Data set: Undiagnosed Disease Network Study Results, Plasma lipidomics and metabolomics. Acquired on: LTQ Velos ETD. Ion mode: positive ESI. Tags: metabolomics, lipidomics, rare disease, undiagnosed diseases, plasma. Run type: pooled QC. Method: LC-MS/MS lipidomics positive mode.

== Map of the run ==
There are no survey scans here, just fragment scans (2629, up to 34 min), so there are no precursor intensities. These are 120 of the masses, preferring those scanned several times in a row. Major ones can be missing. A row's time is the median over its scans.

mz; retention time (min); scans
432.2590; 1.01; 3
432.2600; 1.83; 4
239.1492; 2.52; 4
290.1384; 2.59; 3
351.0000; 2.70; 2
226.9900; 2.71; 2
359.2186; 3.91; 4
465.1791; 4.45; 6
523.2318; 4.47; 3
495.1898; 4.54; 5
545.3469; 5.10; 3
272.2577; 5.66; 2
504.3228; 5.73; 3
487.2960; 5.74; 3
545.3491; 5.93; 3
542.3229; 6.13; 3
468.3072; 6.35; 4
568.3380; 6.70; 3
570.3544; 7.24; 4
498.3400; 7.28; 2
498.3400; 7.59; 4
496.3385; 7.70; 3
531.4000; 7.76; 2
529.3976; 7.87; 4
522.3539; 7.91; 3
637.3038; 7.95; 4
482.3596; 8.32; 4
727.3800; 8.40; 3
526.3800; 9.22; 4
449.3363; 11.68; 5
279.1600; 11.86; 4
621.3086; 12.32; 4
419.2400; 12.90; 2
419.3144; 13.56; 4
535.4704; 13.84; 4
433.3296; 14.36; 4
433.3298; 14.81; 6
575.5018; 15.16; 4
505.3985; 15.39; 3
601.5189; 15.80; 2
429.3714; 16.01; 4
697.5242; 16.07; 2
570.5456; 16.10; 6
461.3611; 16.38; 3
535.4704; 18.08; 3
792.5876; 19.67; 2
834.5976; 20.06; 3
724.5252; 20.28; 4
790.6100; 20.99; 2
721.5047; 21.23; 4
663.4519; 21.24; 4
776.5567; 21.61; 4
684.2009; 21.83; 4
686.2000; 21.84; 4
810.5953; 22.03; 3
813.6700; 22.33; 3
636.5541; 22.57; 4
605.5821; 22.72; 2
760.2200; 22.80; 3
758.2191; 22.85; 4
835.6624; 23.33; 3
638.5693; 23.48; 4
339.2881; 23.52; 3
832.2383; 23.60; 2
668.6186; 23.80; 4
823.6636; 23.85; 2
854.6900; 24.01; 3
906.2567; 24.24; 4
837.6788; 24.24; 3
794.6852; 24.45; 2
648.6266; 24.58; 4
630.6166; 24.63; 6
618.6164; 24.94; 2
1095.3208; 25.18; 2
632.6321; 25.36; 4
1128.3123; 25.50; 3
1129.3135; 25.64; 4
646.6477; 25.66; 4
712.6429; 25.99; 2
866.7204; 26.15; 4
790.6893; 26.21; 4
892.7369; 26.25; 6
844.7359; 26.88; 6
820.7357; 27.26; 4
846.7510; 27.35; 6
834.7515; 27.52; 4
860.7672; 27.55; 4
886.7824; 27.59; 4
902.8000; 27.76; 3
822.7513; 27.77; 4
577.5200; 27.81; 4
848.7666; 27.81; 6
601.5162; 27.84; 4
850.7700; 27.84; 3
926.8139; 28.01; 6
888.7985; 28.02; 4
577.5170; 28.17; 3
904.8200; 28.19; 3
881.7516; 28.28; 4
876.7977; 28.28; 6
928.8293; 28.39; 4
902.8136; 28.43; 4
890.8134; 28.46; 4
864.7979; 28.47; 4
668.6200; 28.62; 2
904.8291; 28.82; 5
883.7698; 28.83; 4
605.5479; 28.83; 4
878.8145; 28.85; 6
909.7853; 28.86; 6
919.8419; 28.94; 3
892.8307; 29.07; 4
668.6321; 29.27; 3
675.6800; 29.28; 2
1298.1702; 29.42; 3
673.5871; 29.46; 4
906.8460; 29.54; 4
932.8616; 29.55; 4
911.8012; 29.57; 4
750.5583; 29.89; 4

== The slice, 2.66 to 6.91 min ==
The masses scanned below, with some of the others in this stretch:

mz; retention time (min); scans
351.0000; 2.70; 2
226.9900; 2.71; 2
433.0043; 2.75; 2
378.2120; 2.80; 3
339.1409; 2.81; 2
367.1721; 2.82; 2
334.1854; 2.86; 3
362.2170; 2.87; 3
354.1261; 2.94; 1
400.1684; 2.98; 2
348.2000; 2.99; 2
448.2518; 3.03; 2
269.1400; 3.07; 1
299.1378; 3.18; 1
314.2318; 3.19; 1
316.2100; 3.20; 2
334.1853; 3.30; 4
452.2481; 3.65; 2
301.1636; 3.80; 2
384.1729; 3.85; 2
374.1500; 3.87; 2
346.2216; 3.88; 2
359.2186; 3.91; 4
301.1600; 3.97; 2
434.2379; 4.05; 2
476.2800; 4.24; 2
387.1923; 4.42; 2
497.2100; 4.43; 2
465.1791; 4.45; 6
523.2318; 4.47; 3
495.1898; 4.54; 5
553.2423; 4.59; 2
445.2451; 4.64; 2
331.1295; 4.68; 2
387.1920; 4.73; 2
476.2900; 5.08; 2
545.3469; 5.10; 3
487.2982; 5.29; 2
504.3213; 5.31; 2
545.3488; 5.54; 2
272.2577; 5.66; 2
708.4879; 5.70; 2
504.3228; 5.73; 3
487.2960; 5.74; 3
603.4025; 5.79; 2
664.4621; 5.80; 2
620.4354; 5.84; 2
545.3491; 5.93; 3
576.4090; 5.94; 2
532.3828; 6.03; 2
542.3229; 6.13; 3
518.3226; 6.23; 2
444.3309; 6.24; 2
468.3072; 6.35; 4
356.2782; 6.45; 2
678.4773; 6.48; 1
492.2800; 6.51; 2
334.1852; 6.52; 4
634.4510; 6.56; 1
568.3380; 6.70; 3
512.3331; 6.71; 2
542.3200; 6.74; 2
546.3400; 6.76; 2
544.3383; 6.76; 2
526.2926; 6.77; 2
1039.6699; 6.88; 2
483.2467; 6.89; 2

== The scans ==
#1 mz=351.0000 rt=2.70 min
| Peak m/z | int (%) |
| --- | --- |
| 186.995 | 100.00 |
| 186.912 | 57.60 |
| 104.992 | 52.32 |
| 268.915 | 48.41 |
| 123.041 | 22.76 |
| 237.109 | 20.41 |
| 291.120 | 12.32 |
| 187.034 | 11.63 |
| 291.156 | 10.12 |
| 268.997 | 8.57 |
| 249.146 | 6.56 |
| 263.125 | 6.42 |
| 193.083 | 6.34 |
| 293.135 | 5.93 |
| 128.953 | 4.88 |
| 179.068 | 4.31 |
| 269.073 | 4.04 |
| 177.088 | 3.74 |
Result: Reads as salt cluster ion (C8H12O8Na5+). A better scan would help confirm this.

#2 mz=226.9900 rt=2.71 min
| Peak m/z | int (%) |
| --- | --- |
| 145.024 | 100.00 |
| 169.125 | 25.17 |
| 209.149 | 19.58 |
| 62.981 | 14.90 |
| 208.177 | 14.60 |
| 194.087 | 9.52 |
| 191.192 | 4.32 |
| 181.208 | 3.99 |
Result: Likely inorganic or metal-containing ion. A better scan would help confirm this.

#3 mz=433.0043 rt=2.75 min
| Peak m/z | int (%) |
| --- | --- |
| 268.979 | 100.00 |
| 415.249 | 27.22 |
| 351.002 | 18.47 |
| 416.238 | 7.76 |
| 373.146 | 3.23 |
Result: Reads as salt cluster ion (C10H15O10Na6+). A better scan would help confirm this.

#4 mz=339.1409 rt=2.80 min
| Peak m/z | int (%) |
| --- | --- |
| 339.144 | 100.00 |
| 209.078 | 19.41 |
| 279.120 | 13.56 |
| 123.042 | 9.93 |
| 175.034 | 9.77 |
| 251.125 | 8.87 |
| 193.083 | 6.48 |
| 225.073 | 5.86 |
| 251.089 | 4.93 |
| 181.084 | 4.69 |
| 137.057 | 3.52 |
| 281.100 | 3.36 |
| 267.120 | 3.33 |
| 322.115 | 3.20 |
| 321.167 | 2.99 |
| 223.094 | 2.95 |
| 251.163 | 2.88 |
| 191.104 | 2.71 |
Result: Neutral losses: NH3 to 322.115, C2H4O2 to 279.120, C6H10O4 to 193.083. Tentative formulas, best first: C15H24NaO7+ 0.09.

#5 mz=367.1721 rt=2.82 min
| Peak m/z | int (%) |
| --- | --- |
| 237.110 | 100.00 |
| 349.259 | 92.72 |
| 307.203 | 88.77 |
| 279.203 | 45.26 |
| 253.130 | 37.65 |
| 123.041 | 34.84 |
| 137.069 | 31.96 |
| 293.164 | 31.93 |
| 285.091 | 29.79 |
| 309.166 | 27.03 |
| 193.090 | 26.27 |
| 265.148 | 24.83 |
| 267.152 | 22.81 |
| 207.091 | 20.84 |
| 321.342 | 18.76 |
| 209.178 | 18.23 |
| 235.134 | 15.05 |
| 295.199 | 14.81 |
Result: Best ion formula, uncertain: C17H28NaO7+. A better scan would help confirm this. Much of the strong signal is not assigned to this ion.

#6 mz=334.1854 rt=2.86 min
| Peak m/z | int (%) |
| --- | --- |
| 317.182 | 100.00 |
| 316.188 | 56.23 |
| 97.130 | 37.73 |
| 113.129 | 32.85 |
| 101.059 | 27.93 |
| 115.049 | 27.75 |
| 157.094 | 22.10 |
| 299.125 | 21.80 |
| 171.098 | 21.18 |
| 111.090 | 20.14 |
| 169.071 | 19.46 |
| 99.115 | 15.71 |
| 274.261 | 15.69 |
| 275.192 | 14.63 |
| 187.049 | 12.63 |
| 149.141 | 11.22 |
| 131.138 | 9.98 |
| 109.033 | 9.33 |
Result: The ion is C15H28NO7+. A better scan would help confirm this.

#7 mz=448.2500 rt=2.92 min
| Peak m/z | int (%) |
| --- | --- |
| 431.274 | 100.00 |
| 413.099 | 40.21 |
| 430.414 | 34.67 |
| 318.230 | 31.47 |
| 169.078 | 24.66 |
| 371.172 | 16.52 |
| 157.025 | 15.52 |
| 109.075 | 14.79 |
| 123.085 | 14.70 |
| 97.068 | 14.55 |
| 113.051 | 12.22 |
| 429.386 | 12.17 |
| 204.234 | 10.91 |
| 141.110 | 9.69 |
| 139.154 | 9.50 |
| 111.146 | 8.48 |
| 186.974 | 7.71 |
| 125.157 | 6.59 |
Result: By mass alone: 109.075 C6H9N2+.

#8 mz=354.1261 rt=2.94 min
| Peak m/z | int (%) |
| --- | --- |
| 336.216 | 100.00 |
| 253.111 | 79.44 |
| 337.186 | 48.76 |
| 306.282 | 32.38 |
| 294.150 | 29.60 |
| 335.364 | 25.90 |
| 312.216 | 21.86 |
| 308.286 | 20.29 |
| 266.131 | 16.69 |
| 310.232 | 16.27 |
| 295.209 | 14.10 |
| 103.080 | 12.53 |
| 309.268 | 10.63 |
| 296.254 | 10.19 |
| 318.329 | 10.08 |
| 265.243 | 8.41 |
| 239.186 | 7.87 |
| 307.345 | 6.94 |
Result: Best ion formula, uncertain: C16H21FN3O3S+. A better scan would help confirm this.

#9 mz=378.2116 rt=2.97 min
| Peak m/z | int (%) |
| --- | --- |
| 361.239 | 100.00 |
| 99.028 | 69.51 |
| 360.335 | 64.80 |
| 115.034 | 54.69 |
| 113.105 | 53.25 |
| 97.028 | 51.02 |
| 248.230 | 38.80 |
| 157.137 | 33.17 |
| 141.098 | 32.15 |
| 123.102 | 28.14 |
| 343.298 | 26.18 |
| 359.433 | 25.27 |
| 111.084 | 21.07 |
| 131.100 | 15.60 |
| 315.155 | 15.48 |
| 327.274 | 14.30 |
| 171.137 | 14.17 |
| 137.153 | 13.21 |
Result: Best ion formula, uncertain: C17H32NO8+. A better scan would help confirm this. Much of the strong signal is not assigned to this ion.

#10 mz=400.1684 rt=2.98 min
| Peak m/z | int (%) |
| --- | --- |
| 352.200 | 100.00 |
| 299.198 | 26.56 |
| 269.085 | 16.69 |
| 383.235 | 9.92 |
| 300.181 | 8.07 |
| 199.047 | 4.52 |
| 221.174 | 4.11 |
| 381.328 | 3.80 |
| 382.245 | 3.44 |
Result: Quetiapine Sulfoxide, [O-][S+]1c2ccccc2N=C(N2CCN(CCOCCO)CC2)c2ccccc21; C21H25N3O3S, [M+H]+. No standard was run. Class: Benzothiazepines. A better scan would help confirm this.
Annotated peaks: m/z 299.198 C18H25N3O+•; m/z 352.200 C21H26N3O2+ loss of OS
Ranked candidates for C21H25N3O3S [M+H]+: Quetiapine Sulfoxide, [O-][S+]1c2ccccc2N=C(N2CCN(CCOCCO)CC2)c2ccccc21 (92%); not listed (8%)

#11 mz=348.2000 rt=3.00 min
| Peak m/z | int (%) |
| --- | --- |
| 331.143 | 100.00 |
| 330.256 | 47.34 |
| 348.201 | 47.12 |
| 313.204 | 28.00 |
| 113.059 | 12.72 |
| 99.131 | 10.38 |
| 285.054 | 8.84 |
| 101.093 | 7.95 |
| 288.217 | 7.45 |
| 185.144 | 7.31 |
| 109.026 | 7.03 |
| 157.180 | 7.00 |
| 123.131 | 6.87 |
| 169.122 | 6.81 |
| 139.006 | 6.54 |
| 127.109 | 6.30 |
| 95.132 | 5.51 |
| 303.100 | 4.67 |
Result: The ion is C16H30NO7+. A better scan would help confirm this. Much of the strong signal is not assigned to this ion.

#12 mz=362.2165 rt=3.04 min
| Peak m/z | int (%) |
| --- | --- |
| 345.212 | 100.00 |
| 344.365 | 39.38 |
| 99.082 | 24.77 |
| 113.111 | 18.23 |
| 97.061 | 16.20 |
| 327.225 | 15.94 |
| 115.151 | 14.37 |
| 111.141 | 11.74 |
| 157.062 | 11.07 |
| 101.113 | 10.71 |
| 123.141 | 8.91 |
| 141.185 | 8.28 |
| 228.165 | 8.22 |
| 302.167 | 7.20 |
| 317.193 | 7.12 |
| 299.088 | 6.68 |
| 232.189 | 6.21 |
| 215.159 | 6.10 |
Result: The ion is C17H32NO7+. A better scan would help confirm this.

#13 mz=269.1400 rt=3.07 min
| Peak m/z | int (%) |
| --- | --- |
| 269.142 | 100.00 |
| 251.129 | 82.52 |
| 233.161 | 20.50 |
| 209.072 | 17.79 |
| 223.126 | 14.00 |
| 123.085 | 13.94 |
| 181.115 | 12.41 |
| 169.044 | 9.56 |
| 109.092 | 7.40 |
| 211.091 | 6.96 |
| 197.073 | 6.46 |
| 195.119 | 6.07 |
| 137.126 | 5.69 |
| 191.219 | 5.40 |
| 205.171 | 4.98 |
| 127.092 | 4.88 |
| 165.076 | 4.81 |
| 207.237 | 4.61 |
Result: Neutral losses: H2O to 251.129. Tentative formulas, best first: C13H22N2O2P+ 0.10.

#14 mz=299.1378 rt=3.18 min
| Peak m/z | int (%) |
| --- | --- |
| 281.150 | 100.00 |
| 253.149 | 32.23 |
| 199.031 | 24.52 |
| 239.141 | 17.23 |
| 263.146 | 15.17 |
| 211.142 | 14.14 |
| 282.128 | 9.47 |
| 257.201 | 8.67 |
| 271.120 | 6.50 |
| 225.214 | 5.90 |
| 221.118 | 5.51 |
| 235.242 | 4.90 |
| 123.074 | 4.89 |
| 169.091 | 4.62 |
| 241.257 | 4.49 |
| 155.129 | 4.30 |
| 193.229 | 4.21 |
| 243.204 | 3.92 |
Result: Best ion formula, uncertain: C17H19N2O3+. A better scan would help confirm this.

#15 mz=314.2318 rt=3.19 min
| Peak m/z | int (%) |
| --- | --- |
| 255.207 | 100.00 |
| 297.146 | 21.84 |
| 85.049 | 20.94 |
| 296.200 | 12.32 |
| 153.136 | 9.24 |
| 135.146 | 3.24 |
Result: Best ion formula, uncertain: C17H32NO4+. A better scan would help confirm this. Much of the strong signal is not assigned to this ion.

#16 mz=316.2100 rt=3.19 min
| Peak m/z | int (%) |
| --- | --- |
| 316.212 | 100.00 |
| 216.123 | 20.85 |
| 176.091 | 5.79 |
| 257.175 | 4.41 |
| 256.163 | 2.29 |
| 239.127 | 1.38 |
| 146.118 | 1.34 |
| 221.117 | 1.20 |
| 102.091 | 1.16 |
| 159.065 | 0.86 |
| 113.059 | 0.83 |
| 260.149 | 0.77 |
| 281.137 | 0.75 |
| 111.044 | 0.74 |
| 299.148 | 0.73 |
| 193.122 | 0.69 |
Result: C16H30NO5+; most likely C16H29NO5 as [M+H]+. No structure assigned.
Annotated peaks: m/z 102.091 C5H12NO+; m/z 146.118 C7H16NO2+; m/z 159.065 C7H11O4+; m/z 176.091 C7H14NO4+; m/z 216.123 C10H18NO4+; m/z 221.117 C13H17O3+; m/z 239.127 C13H19O4+; m/z 257.175 C14H25O4+ loss of C2H5NO; m/z 316.212 C16H30NO5+ (precursor)
Ranked candidates for C16H29NO5 [M+H]+: COC(=O)CCC(=O)OCCN1C(C)(C)CC(O)CC1(C)C (37%); C=C(CC(=O)OC)OOCCN1C(C)(C)CC(O)CC1(C)C (17%); not listed (46%)

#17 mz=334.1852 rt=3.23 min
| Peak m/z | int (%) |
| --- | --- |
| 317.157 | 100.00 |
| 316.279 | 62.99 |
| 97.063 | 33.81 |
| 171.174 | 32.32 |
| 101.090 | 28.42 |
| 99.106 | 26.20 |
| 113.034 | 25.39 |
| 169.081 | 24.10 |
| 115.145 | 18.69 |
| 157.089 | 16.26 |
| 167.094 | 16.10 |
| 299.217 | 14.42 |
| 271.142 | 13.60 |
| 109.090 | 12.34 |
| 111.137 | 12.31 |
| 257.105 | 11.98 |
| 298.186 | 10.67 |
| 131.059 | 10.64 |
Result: The ion is C15H28NO7+. A better scan would help confirm this.

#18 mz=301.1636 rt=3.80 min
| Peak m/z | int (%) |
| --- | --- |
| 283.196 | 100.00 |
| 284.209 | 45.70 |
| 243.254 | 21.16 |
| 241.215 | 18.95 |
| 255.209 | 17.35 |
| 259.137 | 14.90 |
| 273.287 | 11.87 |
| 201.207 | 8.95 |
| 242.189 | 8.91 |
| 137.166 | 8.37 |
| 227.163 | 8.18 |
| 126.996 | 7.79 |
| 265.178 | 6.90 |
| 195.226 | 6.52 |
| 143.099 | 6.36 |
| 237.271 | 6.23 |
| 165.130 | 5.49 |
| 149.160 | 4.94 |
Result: Best ion formula, uncertain: C15H25O6+. Another ion of the same compound would help confirm this.

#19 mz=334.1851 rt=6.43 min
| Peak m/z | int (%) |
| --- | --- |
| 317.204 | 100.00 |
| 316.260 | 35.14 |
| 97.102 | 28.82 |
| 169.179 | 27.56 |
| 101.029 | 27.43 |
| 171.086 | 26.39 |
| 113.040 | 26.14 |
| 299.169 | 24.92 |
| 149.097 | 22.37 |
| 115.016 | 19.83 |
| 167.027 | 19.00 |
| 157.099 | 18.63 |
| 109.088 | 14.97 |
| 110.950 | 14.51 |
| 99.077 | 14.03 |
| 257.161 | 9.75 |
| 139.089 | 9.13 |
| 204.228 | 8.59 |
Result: The ion is C15H28NO7+. A better scan would help confirm this. Much of the strong signal is not assigned to this ion.

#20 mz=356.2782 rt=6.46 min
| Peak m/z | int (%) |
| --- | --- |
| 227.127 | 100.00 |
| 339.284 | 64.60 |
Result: Best ion formula, uncertain: C20H38NO4+.
Annotated peaks: m/z 227.127 C12H19O4+

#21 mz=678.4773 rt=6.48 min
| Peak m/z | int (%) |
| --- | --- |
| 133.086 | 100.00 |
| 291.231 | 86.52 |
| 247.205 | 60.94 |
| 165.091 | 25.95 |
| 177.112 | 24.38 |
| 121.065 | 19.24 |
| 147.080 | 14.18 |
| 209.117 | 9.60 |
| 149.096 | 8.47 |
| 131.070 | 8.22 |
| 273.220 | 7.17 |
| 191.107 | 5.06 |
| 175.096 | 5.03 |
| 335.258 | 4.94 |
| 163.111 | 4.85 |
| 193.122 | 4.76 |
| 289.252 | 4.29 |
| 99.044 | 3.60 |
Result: [M+NH4]+ of C35H64O11; a weak lead is CCCCCCCCCc1ccc(OCCOCCOCCOCCOCCOCCOCCOCCOCCOCCO)cc1 or something close to it. Class: Phenol ethers.
Annotated peaks: m/z 121.065 C8H9O+; m/z 131.070 C6H11O3+; m/z 133.086 C6H13O3+; m/z 147.080 C10H11O+; m/z 149.096 C10H13O+; m/z 163.111 C11H15O+; m/z 165.091 C10H13O2+; m/z 175.096 C8H15O4+; m/z 177.112 C8H17O4+; m/z 191.107 C12H15O2+; m/z 193.122 C12H17O2+; m/z 209.117 C12H17O3+; m/z 247.205 C17H27O+; m/z 273.220 C19H29O+; m/z 289.252 C20H33O+; m/z 291.231 C19H31O2+; m/z 335.258 C21H35O3+
Ranked candidates for C35H64O11 [M+NH4]+: CCCCCCCCCc1ccc(OCCOCCOCCOCCOCCOCCOCCOCCOCCOCCO)cc1 (34%); CC(C)CC(C)CC(C)c1ccc(OCCOCCOCCOCCOCCOCCOCCOCCOCCOCCO)cc1 (6%); CCC(C)CCC(CC)c1ccc(OCCOCCOCCOCCOCCOCCOCCOCCOCCOCCO)cc1 (6%); CCCCCCC(C)(C)c1ccc(OCCOCCOCCOCCOCCOCCOCCOCCOCCOCCO)cc1 (4%); CC(C)CCCCCCc1ccc(OCCOCCOCCOCCOCCOCCOCCOCCOCCOCCO)cc1 (3%); not listed (47%)

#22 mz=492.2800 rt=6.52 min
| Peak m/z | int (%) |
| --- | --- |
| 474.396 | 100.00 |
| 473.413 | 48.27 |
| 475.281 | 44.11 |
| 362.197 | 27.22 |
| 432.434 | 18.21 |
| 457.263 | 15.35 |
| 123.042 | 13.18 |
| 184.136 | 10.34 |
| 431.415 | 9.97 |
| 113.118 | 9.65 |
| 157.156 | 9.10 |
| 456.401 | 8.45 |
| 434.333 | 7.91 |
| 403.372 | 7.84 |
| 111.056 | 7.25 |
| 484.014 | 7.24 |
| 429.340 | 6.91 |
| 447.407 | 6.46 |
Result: Best ion formula, uncertain: C23H42NO10+. A better scan would help confirm this.

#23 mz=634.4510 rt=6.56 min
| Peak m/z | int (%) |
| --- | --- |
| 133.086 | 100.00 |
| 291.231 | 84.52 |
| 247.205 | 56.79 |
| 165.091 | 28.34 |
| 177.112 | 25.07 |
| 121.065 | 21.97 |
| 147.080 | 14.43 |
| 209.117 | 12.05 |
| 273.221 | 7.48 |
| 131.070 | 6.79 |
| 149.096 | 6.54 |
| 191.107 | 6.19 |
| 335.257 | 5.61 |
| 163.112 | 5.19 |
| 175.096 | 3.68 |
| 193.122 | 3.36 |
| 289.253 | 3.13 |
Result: Tentatively Nonoxynol-9, CCCCCCCCCc1ccc(OCCOCCOCCOCCOCCOCCOCCOCCOCCO)cc1 (C33H60O10, [M+NH4]+). Class: Phenol ethers.
Annotated peaks: m/z 121.065 C8H9O+; m/z 131.070 C6H11O3+; m/z 133.086 C6H13O3+; m/z 147.080 C10H11O+; m/z 149.096 C10H13O+; m/z 163.112 C11H15O+; m/z 165.091 C10H13O2+; m/z 177.112 C8H17O4+; m/z 191.107 C12H15O2+; m/z 209.117 C12H17O3+; m/z 247.205 C17H27O+; m/z 273.221 C19H29O+; m/z 291.231 C19H31O2+; m/z 335.257 C21H35O3+
Ranked candidates for C33H60O10 [M+NH4]+: Nonoxynol-9, CCCCCCCCCc1ccc(OCCOCCOCCOCCOCCOCCOCCOCCOCCO)cc1 (52%); CCC(C)CCC(CC)c1ccc(OCCOCCOCCOCCOCCOCCOCCOCCOCCO)cc1 (7%); CCC(C)CC(C)(CC)c1ccc(OCCOCCOCCOCCOCCOCCOCCOCCOCCO)cc1 (6%); CCCCCCC(C)(C)c1ccc(OCCOCCOCCOCCOCCOCCOCCOCCOCCO)cc1 (5%); not listed (30%)

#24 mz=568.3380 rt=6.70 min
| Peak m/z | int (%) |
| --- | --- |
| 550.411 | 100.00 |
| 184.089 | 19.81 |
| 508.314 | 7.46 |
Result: The ion is C30H51NO7P+. A better scan would help confirm this. Much of the strong signal is not assigned to this ion.

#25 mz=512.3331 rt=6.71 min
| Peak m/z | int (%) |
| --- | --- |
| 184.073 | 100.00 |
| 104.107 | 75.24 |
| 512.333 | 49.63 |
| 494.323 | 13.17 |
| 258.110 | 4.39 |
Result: A weak lead: LPC 16:0;O, C24H50NO8P, [M+H]+.
Annotated peaks: m/z 104.107 C5H14NO+; m/z 184.073 C5H15NO4P+; m/z 258.110 C8H21NO6P+; m/z 494.323 C24H49NO7P+ loss of H2O; m/z 512.333 C24H51NO8P+ (precursor)

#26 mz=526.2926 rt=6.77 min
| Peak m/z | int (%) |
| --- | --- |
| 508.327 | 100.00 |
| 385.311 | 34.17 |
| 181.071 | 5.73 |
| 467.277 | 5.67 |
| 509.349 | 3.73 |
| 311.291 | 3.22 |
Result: The ion is C27H45NO7P+. A better scan would help confirm this.

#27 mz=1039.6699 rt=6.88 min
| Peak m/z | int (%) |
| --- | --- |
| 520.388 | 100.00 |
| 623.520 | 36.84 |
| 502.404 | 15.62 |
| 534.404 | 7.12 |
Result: Best ion formula, uncertain: C52H101N2O14P2+. A better scan would help confirm this. Much of the strong signal is not assigned to this ion.

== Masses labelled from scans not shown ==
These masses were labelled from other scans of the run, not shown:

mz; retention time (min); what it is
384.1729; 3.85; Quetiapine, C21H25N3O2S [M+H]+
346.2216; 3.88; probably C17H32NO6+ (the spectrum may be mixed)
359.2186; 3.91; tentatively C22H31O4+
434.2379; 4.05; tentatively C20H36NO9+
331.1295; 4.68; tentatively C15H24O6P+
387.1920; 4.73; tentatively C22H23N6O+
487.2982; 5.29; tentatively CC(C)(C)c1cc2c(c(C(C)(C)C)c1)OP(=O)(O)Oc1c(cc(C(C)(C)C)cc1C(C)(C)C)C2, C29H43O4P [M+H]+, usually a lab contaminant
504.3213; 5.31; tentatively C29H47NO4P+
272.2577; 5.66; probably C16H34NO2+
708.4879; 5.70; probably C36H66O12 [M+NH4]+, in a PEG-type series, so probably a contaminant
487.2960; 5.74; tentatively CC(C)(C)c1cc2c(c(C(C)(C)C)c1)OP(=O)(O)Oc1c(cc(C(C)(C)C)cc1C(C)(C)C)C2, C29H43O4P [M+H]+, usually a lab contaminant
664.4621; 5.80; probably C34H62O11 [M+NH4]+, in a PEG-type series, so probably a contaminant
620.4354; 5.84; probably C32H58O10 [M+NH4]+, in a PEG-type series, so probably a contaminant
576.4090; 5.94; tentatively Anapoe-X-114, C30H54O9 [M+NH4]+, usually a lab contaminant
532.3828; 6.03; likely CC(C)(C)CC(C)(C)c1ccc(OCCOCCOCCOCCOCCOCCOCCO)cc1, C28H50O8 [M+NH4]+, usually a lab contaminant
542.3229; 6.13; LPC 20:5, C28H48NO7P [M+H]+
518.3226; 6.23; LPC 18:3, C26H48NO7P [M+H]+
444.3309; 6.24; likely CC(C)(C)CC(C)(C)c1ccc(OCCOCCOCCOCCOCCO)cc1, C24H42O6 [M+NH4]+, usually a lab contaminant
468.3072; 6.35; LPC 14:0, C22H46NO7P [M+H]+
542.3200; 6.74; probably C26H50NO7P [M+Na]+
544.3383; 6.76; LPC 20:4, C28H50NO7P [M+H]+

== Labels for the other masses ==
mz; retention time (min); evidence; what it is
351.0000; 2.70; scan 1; probably a salt cluster ion
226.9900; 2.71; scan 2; probably an inorganic or metal-containing ion
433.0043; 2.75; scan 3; probably a salt cluster ion
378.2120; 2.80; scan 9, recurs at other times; tentatively C17H32NO8+ (the spectrum may be mixed) (perhaps background, or a peak's tail)
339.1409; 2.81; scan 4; unlabelled
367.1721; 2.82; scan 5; tentatively C17H28NaO7+ (the spectrum may be mixed)
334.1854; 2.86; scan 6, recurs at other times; probably C15H28NO7+ (perhaps background, or a peak's tail)
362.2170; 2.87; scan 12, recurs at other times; probably C17H32NO7+ (perhaps background, or a peak's tail)
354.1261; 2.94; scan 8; tentatively C16H21FN3O3S+
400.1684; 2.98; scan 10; likely Quetiapine Sulfoxide, C21H25N3O3S [M+H]+
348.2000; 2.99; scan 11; probably C16H30NO7+ (the spectrum may be mixed)
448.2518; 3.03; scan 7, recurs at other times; unlabelled (perhaps background, or a peak's tail)
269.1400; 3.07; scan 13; unlabelled
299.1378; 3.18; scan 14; tentatively C17H19N2O3+
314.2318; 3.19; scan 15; tentatively C17H32NO4+ (the spectrum may be mixed)
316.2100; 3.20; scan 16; probably C16H29NO5 [M+H]+
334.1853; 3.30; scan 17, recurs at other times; probably C15H28NO7+ (perhaps background, or a peak's tail)
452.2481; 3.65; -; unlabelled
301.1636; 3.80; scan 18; tentatively C15H25O6+
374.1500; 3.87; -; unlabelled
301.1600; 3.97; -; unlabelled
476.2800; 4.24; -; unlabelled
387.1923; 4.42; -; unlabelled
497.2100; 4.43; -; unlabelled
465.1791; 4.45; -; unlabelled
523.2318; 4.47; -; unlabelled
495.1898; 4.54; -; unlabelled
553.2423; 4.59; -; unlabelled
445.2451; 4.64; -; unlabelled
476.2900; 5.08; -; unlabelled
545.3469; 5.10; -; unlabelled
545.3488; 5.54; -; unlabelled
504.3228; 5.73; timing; probably [M+NH4]+ of the molecule that gives 487.2960 (C29H43O4P), usually a lab contaminant
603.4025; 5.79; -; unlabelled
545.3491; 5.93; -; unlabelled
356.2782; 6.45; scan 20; tentatively C20H38NO4+, in a PEG-type series, so probably a contaminant
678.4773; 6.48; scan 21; tentatively CCCCCCCCCc1ccc(OCCOCCOCCOCCOCCOCCOCCOCCOCCOCCO)cc1 or an isomer, C35H64O11 [M+NH4]+, usually a lab contaminant
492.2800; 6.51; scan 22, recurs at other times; tentatively C23H42NO10+ (perhaps background, or a peak's tail)
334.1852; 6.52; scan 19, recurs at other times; probably C15H28NO7+ (the spectrum may be mixed) (perhaps background, or a peak's tail)
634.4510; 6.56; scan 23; tentatively Nonoxynol-9, C33H60O10 [M+NH4]+, usually a lab contaminant
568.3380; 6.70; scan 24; probably C30H51NO7P+ (the spectrum may be mixed)
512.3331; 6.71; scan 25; tentatively LPC 16:0;O, C24H50NO8P [M+H]+
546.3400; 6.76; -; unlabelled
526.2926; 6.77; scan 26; probably C27H45NO7P+
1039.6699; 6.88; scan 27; tentatively C52H101N2O14P2+ (the spectrum may be mixed)
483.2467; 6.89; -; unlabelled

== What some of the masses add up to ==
- At 5.74 min, 2 masses probably come from one molecule, tentatively CC(C)(C)c1cc2c(c(C(C)(C)C)c1)OP(=O)(O)Oc1c(cc(C(C)(C)C)cc1C(C)(C)C)C2 (C29H43O4P), usually a lab contaminant: 487.2960 [M+H]+ and 504.3228 [M+NH4]+.